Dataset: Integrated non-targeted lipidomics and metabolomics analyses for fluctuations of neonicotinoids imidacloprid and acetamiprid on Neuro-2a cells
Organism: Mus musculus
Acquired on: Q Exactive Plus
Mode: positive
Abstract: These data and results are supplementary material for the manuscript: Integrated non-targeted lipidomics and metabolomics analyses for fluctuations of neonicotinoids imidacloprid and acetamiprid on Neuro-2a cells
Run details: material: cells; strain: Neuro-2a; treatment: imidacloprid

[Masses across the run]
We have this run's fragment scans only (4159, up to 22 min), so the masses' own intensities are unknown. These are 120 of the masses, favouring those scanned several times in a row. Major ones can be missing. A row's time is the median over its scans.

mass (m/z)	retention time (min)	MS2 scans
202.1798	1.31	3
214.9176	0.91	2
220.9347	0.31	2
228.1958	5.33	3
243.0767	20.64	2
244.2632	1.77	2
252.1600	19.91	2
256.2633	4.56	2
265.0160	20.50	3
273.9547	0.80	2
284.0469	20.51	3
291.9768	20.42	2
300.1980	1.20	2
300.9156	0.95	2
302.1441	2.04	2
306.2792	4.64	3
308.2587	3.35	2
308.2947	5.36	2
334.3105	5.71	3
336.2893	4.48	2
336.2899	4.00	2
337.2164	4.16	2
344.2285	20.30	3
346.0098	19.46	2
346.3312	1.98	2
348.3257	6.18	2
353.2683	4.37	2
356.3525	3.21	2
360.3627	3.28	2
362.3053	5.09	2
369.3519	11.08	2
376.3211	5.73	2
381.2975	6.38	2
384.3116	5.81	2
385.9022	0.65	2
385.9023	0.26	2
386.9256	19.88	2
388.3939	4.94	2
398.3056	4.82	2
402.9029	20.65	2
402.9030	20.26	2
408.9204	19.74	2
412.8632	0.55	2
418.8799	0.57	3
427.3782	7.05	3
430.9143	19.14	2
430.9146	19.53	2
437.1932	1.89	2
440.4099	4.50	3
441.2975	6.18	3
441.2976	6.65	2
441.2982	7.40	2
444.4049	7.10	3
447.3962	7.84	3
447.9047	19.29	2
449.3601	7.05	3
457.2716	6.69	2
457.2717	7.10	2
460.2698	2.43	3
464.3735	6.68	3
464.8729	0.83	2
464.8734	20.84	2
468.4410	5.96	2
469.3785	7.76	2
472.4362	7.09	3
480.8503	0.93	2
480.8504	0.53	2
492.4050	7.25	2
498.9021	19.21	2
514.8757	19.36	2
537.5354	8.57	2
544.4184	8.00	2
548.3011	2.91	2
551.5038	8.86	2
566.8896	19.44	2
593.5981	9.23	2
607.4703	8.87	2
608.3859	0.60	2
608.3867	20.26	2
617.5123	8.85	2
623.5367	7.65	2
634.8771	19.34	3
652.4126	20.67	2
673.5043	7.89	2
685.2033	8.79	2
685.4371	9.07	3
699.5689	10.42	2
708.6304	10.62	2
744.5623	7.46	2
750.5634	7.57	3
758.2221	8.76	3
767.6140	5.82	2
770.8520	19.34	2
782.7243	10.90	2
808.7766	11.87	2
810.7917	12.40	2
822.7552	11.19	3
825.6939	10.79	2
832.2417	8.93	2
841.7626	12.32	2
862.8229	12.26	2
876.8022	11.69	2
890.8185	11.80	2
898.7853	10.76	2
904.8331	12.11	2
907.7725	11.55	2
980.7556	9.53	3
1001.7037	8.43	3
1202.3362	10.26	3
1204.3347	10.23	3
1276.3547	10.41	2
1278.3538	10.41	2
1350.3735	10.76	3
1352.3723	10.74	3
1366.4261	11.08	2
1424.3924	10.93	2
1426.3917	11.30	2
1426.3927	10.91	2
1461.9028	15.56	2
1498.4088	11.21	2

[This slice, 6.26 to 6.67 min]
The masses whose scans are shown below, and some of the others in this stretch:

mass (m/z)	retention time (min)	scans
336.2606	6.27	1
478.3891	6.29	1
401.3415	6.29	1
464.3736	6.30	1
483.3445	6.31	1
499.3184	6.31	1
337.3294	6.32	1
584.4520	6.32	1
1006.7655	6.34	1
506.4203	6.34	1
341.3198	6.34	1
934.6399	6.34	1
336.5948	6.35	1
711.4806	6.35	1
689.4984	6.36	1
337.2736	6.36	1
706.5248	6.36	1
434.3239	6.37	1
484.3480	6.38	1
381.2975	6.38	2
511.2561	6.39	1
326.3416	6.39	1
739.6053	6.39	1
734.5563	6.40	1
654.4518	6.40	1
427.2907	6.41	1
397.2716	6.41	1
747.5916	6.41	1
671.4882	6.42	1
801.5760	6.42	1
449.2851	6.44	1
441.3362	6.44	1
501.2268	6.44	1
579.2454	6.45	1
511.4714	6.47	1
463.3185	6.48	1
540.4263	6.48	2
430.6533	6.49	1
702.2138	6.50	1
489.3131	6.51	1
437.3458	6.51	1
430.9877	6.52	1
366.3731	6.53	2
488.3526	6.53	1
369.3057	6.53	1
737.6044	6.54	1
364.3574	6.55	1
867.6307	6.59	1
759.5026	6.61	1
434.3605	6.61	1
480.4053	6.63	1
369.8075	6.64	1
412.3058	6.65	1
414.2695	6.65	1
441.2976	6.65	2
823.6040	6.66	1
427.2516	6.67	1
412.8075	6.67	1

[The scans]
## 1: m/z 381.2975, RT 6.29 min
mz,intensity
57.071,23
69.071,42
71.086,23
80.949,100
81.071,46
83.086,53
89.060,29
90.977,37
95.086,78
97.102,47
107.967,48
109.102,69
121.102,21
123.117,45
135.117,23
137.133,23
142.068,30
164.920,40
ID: Assigned ions: 109.102 C8H13+, 95.086 C7H11+, 83.086 C6H11+. Best ion formula, uncertain: C21H42NaO4+. Estimated probability 0.87.

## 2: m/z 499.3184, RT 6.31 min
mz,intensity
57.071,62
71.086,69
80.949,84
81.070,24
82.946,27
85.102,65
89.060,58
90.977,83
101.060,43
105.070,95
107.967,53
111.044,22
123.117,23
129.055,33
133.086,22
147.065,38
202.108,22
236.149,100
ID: Fragment formulas: 105.070 C8H9+, 85.102 C6H13+, 71.086 C5H11+, 57.071 C4H9+. Best ion formula, uncertain: C29H48KO4+. Estimated probability 0.70.

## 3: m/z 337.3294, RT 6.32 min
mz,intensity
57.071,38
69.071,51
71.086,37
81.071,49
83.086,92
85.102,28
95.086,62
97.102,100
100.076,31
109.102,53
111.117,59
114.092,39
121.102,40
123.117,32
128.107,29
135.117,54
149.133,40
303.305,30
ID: Best ion formula, uncertain: C22H42NO+. The selected precursor is its M+1 isotope peak. Estimated probability 0.58.

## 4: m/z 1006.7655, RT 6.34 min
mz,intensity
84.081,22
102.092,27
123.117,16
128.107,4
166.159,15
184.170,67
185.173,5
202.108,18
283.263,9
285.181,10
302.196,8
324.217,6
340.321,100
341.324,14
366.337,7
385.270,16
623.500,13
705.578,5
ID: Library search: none. Formula: undetermined. Fragments with one fitting formula: 166.159 C11H20N+, 102.092 C5H12NO+, 84.081 C5H10N+.

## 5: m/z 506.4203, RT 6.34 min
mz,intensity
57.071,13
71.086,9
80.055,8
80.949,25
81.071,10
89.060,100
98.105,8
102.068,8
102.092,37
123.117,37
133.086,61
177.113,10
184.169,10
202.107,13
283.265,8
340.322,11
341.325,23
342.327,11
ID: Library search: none. Formula: undetermined. Fragments with one fitting formula: 133.086 C6H13O3+, 102.092 C5H12NO+, 89.060 C4H9O2+, 81.071 C6H9+, 57.071 C4H9+.

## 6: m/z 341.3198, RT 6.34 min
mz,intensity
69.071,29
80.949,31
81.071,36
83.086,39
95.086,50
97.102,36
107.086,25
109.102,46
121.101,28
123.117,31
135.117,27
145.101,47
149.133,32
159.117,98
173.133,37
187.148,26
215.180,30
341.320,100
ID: Best ion formula, uncertain: C25H41+. Estimated probability 0.76.
Ranked candidates for C25H42O [M+H-H2O]+: Nymphayol, CCCCC(C)C1CCC2C3CC=C4CC(O)CCC4(C)C3CCC12C 37%; CC(C)CCC(C)C1CCC2C3CC=C4CC(O)CCC4C3CCC12C 8%; CC(C)CC(C)C1CCC2C3CC=C4CC(O)CCC4(C)C3CCC12C 6%; none of these 49%

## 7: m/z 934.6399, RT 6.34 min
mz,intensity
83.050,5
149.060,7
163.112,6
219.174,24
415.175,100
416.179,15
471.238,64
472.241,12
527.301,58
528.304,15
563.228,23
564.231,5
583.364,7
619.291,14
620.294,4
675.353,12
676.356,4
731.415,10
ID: Fragment formulas: 583.364 C35H51O7+, 527.301 C31H43O7+, 471.238 C27H35O7+, 415.175 C23H27O7+, 219.174 C15H23O+, 149.060 C9H9O2+. Likely CC(C)(C)c1cc(CCC(=O)OCC(CO)(COC(=O)CCc2cc(C(C)(C)C)c(O)c(C(C)(C)C)c2)COC(=O)CCc2cc(C(C)(C)C)c(O)c(C(C)(C)C)c2)cc(C(C)(C)C)c1O (C56H84O10, [M+NH4]+). Estimated probability 0.74.
Ranked candidates for C56H84O10 [M+NH4]+: CC(C)(C)c1cc(CCC(=O)OCC(CO)(COC(=O)CCc2cc(C(C)(C)C)c(O)c(C(C)(C)C)c2)COC(=O)CCc2cc(C(C)(C)C)c(O)c(C(C)(C)C)c2)cc(C(C)(C)C)c1O 74%; none of these 26%

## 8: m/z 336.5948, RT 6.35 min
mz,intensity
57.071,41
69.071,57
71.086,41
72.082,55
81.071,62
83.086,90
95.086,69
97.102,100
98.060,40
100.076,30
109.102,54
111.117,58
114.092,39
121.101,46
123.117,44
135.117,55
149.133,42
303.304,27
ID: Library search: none. Formula: undetermined. Fragments with one fitting formula: 111.117 C8H15+, 97.102 C7H13+, 95.086 C7H11+, 83.086 C6H11+, 81.071 C6H9+.

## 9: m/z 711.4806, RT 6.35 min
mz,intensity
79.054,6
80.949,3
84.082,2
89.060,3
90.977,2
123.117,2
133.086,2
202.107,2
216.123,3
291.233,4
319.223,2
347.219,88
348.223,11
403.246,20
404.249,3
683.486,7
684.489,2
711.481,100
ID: Peaks explained: 683.486 C40H68NaO7+, 403.246 C22H36NaO5+, 347.219 C19H32NaO4+, 291.233 C19H31O2+, 79.054 C6H7+. Best ion formula, uncertain: C41H68NaO8+. Estimated probability 0.66.

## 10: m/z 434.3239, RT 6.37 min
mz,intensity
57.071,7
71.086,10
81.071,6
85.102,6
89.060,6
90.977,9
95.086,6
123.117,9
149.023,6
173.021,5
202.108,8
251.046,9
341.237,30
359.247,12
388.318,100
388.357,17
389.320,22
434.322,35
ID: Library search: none. Formula: undetermined. Fragments with one fitting formula: 95.086 C7H11+, 89.060 C4H9O2+, 81.071 C6H9+, 71.086 C5H11+, 57.071 C4H9+.

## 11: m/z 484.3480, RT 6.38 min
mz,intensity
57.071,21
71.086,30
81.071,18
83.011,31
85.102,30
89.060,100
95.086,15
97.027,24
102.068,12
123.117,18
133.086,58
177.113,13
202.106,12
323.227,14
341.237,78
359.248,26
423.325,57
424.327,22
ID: Ion C29H48NaO4+, likely [M+Na]+ of C29H48O4; structure open. The selected precursor is its M+1 isotope peak. Estimated probability 0.77.

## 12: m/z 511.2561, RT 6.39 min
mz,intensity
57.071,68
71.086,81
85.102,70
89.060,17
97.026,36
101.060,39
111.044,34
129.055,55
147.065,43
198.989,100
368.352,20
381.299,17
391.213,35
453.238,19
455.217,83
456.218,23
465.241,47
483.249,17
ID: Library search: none. Formula: undetermined. Fragments with one fitting formula: 129.055 C6H9O3+, 101.060 C5H9O2+, 85.102 C6H13+, 71.086 C5H11+, 57.071 C4H9+.

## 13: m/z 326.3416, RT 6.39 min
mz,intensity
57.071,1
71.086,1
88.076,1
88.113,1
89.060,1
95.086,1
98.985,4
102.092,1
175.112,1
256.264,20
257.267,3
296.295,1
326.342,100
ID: Fragment formulas: 256.264 C16H34NO+, 88.076 C4H10NO+, 71.086 C5H11+, 57.071 C4H9+. Ion C21H44NO+, likely [M+H]+ of C21H43NO; structure open. Estimated probability 0.96. Likely class: Fatty Acyls.
Ranked candidates for C21H43NO [M+H]+: amylamine-C16:0, CCCCCCCCCCCCCCCC(=O)NCCCCC 16%; N-(3-methylbutyl)hexadecanamide, CCCCCCCCCCCCCCCC(=O)NCCC(C)C 10%; CCCCCCCCCCCCCCCC(=O)NCC(C)CC (in silico) 6%; none of these 68%

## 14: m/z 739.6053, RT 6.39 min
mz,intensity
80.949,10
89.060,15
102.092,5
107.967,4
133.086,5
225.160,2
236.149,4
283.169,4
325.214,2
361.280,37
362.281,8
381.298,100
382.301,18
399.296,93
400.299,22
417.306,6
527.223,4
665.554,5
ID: Ion formula C42H84NaO8+; adduct and structure open. Much of the strong signal is not assigned to this ion.

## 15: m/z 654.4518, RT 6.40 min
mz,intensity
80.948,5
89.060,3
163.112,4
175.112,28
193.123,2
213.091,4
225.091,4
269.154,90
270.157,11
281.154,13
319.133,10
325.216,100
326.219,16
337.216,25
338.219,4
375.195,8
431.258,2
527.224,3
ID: Assigned product ions: 325.216 C22H29O2+, 269.154 C18H21O2+, 175.112 C12H15O+. Ion C43H60NO4+, likely [M+NH4]+ of C43H56O4; structure open. Estimated probability 0.78.
Ranked candidates for C43H56O4 [M+NH4]+: CC(C)(C)c1ccc(O)c(Cc2cc(C(C)(C)C)cc(Cc3cc(C(C)(C)C)cc(Cc4cc(C(C)(C)C)ccc4O)c3O)c2O)c1 28%; CC(C)(C)c1cc(Cc2ccc(O)c(C(C)(C)C)c2)c(O)c(Cc2cc(C(C)(C)C)cc(Cc3ccc(O)c(C(C)(C)C)c3)c2O)c1 6%; CC(C)(C)c1cc(C(c2ccc(O)c(C(C)(C)C)c2)C(C)(c2ccc(O)c(C(C)(C)C)c2)c2ccc(O)c(C(C)(C)C)c2)ccc1O 4%; none of these 62%

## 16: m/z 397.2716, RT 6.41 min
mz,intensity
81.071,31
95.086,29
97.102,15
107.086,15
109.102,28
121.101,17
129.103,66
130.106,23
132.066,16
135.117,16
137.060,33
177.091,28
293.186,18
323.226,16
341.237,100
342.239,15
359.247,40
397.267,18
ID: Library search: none. Formula: undetermined. Fragments with one fitting formula: 129.103 C6H13N2O+, 121.101 C9H13+, 109.102 C8H13+, 95.086 C7H11+, 81.071 C6H9+.

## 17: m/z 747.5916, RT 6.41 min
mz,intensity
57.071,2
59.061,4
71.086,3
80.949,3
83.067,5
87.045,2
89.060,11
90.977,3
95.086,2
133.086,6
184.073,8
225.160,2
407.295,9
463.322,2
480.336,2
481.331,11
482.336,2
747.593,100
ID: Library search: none. Formula: undetermined. Fragments with one fitting formula: 95.086 C7H11+, 89.060 C4H9O2+, 71.086 C5H11+, 59.061 C2H7N2+, 57.071 C4H9+.

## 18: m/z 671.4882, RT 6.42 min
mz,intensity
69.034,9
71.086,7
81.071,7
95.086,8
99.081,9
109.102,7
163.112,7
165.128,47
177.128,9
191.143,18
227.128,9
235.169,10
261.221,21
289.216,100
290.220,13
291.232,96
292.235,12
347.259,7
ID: Peaks explained: 291.232 C19H31O2+, 289.216 C19H29O2+, 261.221 C18H29O+, 165.128 C11H17O+. Ion C41H67O7+, likely [M+H]+ of C41H66O7; structure open. Estimated probability 0.90. Likely class: Fatty Acyls.

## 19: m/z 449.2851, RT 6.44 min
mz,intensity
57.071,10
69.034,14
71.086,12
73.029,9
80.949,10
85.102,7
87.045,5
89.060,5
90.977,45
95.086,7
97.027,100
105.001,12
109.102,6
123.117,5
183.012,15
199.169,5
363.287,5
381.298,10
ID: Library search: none. Formula: undetermined. Fragments with one fitting formula: 85.102 C6H13+, 73.029 C3H5O2+, 71.086 C5H11+, 69.034 C4H5O+, 57.071 C4H9+.

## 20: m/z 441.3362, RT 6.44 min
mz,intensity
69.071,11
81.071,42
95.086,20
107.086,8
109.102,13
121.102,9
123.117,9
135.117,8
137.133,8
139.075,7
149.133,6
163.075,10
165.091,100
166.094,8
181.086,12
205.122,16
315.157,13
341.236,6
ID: Ion C29H45O3+, likely [M+H]+ of C29H44O3; structure open. Estimated probability 0.79.
Ranked candidates for C29H44O3 [M+H]+: Vatiquinone, CC(C)=CCCC(C)=CCCC(C)=CCCC(C)(O)CCC1=C(C)C(=O)C(C)=C(C)C1=O 41%; 13'-hydroxy-alpha-tocotrienol, CC(=CCCC(C)=CCCC(C)=CCCC1(C)CCc2c(C)c(O)c(C)c(C)c2O1)CO 13%; CC(C)=CCCC(C)=CCCC(C)=CCCC1(C)CCc2c(CO)c(O)c(C)c(C)c2O1 6%; none of these 40%

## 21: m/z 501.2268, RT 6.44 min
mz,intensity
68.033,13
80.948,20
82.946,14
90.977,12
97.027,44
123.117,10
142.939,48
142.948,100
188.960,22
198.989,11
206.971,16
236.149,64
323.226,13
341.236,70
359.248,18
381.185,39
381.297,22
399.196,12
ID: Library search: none. Formula: undetermined.

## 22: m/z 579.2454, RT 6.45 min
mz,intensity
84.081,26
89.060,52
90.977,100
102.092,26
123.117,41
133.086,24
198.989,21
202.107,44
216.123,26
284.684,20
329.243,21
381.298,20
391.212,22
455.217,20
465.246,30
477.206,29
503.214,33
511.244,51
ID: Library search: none. Formula: undetermined. Fragments with one fitting formula: 102.092 C5H12NO+, 89.060 C4H9O2+, 84.081 C5H10N+.

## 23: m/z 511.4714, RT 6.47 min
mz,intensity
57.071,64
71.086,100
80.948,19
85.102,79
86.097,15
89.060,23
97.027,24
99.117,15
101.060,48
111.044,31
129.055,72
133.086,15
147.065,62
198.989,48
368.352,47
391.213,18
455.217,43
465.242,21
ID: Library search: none. Formula: undetermined. Fragments with one fitting formula: 111.044 C6H7O2+, 101.060 C5H9O2+, 85.102 C6H13+, 71.086 C5H11+, 57.071 C4H9+.

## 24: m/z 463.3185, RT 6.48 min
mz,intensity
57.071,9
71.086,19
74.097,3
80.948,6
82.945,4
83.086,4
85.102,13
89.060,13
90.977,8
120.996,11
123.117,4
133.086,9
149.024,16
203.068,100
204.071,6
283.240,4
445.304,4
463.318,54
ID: Comes out with scan 20, and together they fit one molecule, C29H44O3, as [M+H]+ there and [M+Na]+ here. That would make the ion C29H44NaO3+.

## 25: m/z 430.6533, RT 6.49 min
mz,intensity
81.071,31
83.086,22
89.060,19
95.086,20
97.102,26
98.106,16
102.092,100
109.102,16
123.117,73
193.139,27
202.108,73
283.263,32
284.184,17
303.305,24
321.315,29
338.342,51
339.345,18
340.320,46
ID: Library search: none. Formula: undetermined. Fragments with one fitting formula: 102.092 C5H12NO+, 97.102 C7H13+, 95.086 C7H11+, 83.086 C6H11+, 81.071 C6H9+.

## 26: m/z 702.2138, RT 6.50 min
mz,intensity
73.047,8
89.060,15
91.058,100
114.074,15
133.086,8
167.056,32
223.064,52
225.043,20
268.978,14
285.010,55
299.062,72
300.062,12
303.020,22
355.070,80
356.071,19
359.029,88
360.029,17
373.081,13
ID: Likely siloxane background ion. Estimated probability 0.95.

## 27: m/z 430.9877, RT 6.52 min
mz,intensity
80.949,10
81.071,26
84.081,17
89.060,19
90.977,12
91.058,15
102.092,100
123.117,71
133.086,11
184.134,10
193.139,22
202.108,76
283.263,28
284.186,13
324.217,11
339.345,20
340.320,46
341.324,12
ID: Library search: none. Formula: undetermined. Fragments with one fitting formula: 102.092 C5H12NO+, 89.060 C4H9O2+, 84.081 C5H10N+, 81.071 C6H9+.

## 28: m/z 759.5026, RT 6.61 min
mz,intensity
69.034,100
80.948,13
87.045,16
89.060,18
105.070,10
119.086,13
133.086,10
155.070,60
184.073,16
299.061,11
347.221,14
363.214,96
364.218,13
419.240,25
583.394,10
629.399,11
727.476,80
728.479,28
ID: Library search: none. Formula: undetermined. Fragments with one fitting formula: 119.086 C9H11+, 105.070 C8H9+, 89.060 C4H9O2+, 87.045 C4H7O2+, 69.034 C4H5O+.

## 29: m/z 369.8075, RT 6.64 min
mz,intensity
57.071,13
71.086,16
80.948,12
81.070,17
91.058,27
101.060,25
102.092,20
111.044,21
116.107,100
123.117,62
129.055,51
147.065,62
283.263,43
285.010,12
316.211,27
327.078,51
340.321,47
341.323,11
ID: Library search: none. Formula: undetermined. Fragments with one fitting formula: 116.107 C6H14NO+, 111.044 C6H7O2+, 102.092 C5H12NO+, 101.060 C5H9O2+, 81.070 C6H9+.

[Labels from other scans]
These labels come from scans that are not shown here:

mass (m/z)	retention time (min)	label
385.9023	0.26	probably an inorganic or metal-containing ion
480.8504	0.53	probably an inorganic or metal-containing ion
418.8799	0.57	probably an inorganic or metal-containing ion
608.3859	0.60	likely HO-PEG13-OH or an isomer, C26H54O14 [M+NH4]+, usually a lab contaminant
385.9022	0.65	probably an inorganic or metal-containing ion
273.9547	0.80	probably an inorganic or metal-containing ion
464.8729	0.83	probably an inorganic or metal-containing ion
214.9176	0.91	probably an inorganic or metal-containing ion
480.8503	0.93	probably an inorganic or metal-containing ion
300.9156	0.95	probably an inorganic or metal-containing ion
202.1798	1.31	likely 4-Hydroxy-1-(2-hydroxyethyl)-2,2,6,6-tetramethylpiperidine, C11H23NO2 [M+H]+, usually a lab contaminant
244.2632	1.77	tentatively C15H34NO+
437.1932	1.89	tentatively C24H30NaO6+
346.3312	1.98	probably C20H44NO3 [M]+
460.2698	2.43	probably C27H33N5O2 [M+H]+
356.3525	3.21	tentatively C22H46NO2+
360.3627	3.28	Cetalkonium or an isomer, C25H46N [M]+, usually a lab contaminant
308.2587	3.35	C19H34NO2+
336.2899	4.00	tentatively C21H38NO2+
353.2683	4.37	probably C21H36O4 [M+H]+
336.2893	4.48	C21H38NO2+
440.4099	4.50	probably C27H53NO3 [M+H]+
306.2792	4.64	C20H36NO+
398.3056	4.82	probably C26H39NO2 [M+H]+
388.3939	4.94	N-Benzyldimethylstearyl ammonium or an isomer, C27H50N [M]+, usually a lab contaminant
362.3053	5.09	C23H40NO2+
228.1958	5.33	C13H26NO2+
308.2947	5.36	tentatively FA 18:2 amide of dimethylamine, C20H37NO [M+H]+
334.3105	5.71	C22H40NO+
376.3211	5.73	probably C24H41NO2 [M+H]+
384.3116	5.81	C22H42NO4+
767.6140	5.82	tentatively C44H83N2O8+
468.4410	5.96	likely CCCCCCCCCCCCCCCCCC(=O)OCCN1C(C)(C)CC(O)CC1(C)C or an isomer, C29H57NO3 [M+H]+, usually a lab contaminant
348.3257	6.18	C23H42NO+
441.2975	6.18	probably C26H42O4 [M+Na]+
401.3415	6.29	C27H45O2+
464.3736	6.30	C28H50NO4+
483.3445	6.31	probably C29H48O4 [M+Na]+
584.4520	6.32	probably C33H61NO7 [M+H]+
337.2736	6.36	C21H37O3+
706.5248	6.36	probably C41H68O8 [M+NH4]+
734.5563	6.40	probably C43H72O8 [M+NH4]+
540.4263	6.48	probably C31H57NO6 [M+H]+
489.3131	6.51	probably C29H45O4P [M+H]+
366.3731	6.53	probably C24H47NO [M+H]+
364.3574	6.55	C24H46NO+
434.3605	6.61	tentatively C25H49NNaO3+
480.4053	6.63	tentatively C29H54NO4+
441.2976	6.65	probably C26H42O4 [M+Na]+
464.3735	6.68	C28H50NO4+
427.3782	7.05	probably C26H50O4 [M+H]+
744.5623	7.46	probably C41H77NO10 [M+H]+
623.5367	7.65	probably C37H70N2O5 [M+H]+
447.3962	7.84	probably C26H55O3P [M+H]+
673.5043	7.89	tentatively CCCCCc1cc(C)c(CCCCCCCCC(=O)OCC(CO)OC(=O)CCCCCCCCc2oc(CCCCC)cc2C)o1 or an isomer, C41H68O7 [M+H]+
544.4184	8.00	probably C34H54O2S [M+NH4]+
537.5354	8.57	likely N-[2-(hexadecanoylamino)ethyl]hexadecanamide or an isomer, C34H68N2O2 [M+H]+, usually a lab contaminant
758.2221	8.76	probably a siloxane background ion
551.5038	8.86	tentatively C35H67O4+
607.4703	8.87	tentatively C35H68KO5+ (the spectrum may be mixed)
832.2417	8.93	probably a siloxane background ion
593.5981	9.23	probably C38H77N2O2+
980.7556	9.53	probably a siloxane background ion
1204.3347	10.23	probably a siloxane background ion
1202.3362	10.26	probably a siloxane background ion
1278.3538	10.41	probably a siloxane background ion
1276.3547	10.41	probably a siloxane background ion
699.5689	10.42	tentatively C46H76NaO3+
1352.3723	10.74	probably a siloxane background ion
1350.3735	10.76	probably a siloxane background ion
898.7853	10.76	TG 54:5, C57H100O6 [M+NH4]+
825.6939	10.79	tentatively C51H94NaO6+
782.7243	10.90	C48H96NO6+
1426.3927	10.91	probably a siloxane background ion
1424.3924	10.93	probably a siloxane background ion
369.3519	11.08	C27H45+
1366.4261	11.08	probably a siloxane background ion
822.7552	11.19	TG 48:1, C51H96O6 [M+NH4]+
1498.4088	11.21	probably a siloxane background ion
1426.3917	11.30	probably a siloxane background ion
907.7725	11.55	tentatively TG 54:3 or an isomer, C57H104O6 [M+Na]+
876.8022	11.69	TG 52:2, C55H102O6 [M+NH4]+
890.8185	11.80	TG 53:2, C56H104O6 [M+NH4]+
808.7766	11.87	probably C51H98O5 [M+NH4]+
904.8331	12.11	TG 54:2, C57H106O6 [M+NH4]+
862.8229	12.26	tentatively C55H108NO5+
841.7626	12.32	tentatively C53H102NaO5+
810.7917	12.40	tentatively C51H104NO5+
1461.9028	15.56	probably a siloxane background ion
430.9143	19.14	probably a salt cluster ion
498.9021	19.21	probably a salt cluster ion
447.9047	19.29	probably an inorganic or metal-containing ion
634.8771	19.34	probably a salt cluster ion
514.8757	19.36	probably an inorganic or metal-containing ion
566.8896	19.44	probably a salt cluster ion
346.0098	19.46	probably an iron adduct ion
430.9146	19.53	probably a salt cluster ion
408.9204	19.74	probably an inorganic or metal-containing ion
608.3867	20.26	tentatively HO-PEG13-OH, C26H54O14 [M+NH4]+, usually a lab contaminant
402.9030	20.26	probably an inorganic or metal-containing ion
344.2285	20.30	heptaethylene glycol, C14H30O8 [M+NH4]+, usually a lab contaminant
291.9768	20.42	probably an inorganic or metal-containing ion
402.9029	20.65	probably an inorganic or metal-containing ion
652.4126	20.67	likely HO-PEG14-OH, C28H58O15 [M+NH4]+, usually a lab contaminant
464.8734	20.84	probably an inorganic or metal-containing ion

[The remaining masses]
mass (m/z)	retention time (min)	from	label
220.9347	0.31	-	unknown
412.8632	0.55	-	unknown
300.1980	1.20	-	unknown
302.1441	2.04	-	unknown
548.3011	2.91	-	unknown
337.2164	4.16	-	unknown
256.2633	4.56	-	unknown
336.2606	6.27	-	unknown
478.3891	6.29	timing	probably [M+NH4]+ of the molecule that gives 483.3445 (C29H48O4)
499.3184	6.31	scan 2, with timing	probably [M+K]+ of the molecule that gives 483.3445 (C29H48O4)
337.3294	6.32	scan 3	perhaps an isotope peak of C22H42NO+
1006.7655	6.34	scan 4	unknown
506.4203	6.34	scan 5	unknown
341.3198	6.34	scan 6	tentatively C25H41+
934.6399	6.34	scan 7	likely CC(C)(C)c1cc(CCC(=O)OCC(CO)(COC(=O)CCc2cc(C(C)(C)C)c(O)c(C(C)(C)C)c2)COC(=O)CCc2cc(C(C)(C)C)c(O)c(C(C)(C)C)c2)cc(C(C)(C)C)c1O, C56H84O10 [M+NH4]+, usually a lab contaminant
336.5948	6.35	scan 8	unknown
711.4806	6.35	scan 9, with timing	probably [M+Na]+ of the molecule that gives 706.5248 (C41H68O8)
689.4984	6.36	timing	probably [M+H]+ of the molecule that gives 706.5248 (C41H68O8)
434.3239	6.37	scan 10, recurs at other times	unknown (perhaps background, or a peak's tail)
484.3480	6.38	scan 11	perhaps an isotope peak of C29H48NaO4+
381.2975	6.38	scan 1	tentatively C21H42NaO4+
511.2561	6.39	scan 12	unknown
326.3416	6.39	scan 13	probably C21H43NO [M+H]+
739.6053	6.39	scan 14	probably C42H84NaO8+ (the spectrum may be mixed)
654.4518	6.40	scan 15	probably C43H56O4 [M+NH4]+
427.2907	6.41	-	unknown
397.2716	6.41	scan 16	unknown
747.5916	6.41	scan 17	unknown
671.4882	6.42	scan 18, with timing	probably [M+H-H2O]+ of the molecule that gives 706.5248 (C41H68O8)
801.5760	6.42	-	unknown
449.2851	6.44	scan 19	unknown
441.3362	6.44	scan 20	probably C29H44O3 [M+H]+
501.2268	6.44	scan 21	unknown
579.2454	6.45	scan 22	unknown
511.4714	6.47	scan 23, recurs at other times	unknown (perhaps background, or a peak's tail)
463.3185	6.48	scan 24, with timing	probably [M+Na]+ of the molecule that gives 441.3362 (C29H44O3)
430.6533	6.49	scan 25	unknown
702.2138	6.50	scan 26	probably a siloxane background ion
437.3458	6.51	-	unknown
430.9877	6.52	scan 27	unknown
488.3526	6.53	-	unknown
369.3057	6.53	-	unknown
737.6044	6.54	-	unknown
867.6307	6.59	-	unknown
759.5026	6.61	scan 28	unknown
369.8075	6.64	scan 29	unknown
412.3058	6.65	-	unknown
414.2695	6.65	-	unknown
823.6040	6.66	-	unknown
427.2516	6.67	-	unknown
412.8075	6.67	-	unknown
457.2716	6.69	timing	probably [M+K]+ of the molecule that gives 441.2976 (C26H42O4)
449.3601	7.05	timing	probably [M+Na]+ of the molecule that gives 427.3782 (C26H50O4)
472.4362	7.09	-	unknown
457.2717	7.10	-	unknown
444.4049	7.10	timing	probably [M+NH4]+ of the molecule that gives 427.3782 (C26H50O4)
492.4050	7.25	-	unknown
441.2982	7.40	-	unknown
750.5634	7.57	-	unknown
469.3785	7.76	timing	probably [M+Na]+ of the molecule that gives 447.3962 (C26H55O3P)
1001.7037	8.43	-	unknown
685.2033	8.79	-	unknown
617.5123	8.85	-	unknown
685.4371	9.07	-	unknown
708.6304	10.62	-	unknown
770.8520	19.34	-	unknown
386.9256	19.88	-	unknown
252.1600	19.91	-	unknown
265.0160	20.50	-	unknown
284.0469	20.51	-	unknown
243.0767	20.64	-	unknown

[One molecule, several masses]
- At 6.31 min, 3 masses probably come from one molecule, C29H48O4: 483.3445 [M+Na]+, 478.3891 [M+NH4]+ and 499.3184 [M+K]+.
- At 6.36 min, 4 masses probably come from one molecule, C41H68O8: 706.5248 [M+NH4]+, 689.4984 [M+H]+, 711.4806 [M+Na]+ and 671.4882 [M+H-H2O]+.
- At 6.44 min, 2 masses probably come from one molecule, C29H44O3: 441.3362 [M+H]+ and 463.3185 [M+Na]+.
- At 6.65 min, 2 masses probably come from one molecule, C26H42O4: 441.2976 [M+Na]+ and 457.2716 [M+K]+.
- At 7.05 min, 3 masses probably come from one molecule, C26H50O4: 427.3782 [M+H]+, 449.3601 [M+Na]+ and 444.4049 [M+NH4]+.
- At 7.84 min, 2 masses probably come from one molecule, C26H55O3P: 447.3962 [M+H]+ and 469.3785 [M+Na]+.